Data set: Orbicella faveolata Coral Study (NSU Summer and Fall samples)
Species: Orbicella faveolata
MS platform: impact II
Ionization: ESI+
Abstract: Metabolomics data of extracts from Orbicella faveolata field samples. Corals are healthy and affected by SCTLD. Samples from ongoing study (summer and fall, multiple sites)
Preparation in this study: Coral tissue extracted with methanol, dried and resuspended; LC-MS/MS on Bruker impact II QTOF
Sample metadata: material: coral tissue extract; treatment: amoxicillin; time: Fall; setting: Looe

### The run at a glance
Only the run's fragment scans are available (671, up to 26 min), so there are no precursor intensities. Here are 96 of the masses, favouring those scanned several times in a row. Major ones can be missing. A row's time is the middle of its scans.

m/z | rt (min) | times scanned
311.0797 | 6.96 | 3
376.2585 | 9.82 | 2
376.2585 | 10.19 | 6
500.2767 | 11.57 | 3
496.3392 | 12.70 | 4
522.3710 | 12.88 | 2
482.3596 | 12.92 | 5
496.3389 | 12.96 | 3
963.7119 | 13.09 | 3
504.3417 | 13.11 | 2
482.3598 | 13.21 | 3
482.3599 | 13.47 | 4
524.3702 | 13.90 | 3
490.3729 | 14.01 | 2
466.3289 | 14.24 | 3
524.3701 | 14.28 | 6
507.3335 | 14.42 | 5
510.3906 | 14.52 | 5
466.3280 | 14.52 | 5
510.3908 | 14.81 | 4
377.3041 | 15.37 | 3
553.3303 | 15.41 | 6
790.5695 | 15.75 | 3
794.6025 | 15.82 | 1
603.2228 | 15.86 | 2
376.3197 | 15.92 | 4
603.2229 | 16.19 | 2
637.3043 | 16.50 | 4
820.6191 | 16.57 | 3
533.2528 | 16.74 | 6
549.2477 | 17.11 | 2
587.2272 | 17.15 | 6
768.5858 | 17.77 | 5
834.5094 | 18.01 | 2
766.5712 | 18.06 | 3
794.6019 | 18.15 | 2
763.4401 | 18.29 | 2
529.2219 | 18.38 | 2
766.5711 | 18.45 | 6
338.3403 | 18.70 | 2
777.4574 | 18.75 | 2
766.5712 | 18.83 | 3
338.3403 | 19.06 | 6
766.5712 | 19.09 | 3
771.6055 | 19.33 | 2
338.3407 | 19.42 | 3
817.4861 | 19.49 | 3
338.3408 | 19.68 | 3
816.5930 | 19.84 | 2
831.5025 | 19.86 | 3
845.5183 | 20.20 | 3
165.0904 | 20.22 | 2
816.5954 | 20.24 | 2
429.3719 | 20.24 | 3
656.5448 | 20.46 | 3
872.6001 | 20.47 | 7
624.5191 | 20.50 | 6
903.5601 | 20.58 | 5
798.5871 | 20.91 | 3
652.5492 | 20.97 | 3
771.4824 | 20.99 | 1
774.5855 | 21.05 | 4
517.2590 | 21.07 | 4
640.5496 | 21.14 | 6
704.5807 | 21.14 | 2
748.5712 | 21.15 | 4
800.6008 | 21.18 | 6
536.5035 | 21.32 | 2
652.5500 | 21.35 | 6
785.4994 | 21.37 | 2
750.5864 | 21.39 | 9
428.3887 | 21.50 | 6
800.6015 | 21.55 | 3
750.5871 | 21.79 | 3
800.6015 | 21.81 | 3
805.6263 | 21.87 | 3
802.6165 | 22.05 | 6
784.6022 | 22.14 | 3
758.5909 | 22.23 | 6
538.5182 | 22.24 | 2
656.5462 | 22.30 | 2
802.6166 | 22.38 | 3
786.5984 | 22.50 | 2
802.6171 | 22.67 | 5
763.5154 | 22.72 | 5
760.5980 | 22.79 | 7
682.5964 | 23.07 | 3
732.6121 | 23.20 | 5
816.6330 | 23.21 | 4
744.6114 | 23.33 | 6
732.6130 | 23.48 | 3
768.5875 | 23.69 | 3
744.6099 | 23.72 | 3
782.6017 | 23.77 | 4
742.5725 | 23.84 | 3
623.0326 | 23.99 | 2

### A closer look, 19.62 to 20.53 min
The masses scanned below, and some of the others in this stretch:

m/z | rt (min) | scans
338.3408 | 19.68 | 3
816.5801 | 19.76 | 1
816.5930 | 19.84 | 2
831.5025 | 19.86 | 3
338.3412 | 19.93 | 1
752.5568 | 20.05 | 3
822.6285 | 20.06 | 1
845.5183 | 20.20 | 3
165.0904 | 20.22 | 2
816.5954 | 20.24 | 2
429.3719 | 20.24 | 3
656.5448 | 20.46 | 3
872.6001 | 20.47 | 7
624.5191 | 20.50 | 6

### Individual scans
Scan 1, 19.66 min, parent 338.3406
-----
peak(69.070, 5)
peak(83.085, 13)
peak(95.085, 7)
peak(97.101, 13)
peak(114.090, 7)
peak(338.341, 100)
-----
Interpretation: C22H44NO+; most likely C22H43NO as [M+H]+. No structure assigned. (p = 0.77).
Annotated peaks:
  338.341 = C22H44NO+ precursor
  114.090 = C6H12NO+
  97.101 = C7H13+
  95.085 = C7H11+
  83.085 = C6H11+
  69.070 = C5H9+

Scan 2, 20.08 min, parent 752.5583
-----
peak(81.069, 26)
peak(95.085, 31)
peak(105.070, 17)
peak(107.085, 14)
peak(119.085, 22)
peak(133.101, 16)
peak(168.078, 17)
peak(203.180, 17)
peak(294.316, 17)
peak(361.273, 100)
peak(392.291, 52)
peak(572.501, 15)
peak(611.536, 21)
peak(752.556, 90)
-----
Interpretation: Tentative composition C43H79NO7P+. (p = 0.71). Likely class: Glycerophospholipids.
Annotated peaks:
  752.556 = C43H79NO7P+ precursor
  611.536 = C41H71O3+
  392.291 = C20H43NO4P+
  361.273 = C23H37O3+
  294.316 = C20H40N+
  203.180 = C15H23+
  168.078 = C5H15NO3P+
  133.101 = C10H13+
  119.085 = C9H11+
  107.085 = C8H11+
  105.070 = C8H9+
  95.085 = C7H11+
  81.069 = C6H9+

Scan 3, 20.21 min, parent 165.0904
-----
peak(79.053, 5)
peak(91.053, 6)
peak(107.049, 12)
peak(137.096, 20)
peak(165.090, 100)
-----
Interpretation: C10H13O2+; most likely C10H12O2 as [M+H]+. No structure assigned. (p = 0.77).
Annotated peaks:
  165.090 = C10H13O2+ precursor
  137.096 = C9H13O+
  107.049 = C7H7O+
  91.053 = C7H7+
  79.053 = C6H7+

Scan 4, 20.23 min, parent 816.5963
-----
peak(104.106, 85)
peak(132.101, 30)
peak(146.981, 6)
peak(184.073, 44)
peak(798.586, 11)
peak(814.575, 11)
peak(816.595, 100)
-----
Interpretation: Neutral losses: H2O to 798.586. Small ions: 104.106 C5H14NO+. No confident formula. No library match.

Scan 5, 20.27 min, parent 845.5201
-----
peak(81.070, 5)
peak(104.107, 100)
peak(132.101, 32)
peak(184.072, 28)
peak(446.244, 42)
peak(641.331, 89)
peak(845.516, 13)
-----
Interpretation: Small ions: 104.107 C5H14NO+, 81.070 C6H9+. No confident formula. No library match.

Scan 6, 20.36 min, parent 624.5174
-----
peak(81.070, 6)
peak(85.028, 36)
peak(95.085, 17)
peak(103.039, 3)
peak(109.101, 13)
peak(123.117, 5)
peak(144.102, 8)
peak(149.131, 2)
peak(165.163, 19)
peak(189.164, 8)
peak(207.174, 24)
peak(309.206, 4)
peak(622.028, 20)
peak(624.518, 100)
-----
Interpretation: Small ions: 165.163 C12H21+, 123.117 C9H15+, 109.101 C8H13+, 103.039 C4H7O3+, 95.085 C7H11+, 85.028 C4H5O2+, 81.070 C6H9+. No confident formula. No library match.

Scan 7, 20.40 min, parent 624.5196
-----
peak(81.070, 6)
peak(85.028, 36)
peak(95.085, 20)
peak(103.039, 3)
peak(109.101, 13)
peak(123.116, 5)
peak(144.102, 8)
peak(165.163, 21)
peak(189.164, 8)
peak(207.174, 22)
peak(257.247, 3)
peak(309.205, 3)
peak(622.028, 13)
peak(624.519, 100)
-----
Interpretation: Candidate ion formulas, none certain: C37H70NO6+, score 0.61. Under C37H70NO6+: assigned product ions: 309.205 C18H29O4+, 257.247 C16H33O2+, 207.174 C14H23O+, 189.164 C14H21+, 165.163 C12H21+, 123.116 C9H15+, 109.101 C8H13+, 103.039 C4H7O3+, 95.085 C7H11+, 85.028 C4H5O2+, 81.070 C6H9+. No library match.

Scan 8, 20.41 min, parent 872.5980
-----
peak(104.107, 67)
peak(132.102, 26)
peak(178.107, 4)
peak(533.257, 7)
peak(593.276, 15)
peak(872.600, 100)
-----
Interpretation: Tentative composition C54H82NO8+.
Annotated peaks:
  872.600 = C54H82NO8+ precursor
  178.107 = C7H16NO4+
  132.102 = C6H14NO2+
  104.107 = C5H14NO+

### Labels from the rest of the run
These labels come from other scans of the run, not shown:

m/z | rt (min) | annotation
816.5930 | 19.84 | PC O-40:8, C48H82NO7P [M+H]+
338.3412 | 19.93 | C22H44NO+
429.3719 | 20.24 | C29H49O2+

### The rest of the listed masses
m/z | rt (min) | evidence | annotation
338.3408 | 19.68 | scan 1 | probably C22H43NO [M+H]+
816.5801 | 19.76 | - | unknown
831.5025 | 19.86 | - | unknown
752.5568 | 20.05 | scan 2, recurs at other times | tentatively C43H79NO7P+ (perhaps background, or a peak's tail)
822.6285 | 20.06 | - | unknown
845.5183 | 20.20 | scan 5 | unknown
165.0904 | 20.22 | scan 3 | probably C10H12O2 [M+H]+
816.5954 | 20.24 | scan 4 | unknown
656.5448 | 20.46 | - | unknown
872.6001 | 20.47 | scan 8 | tentatively C54H82NO8+
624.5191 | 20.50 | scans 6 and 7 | unknown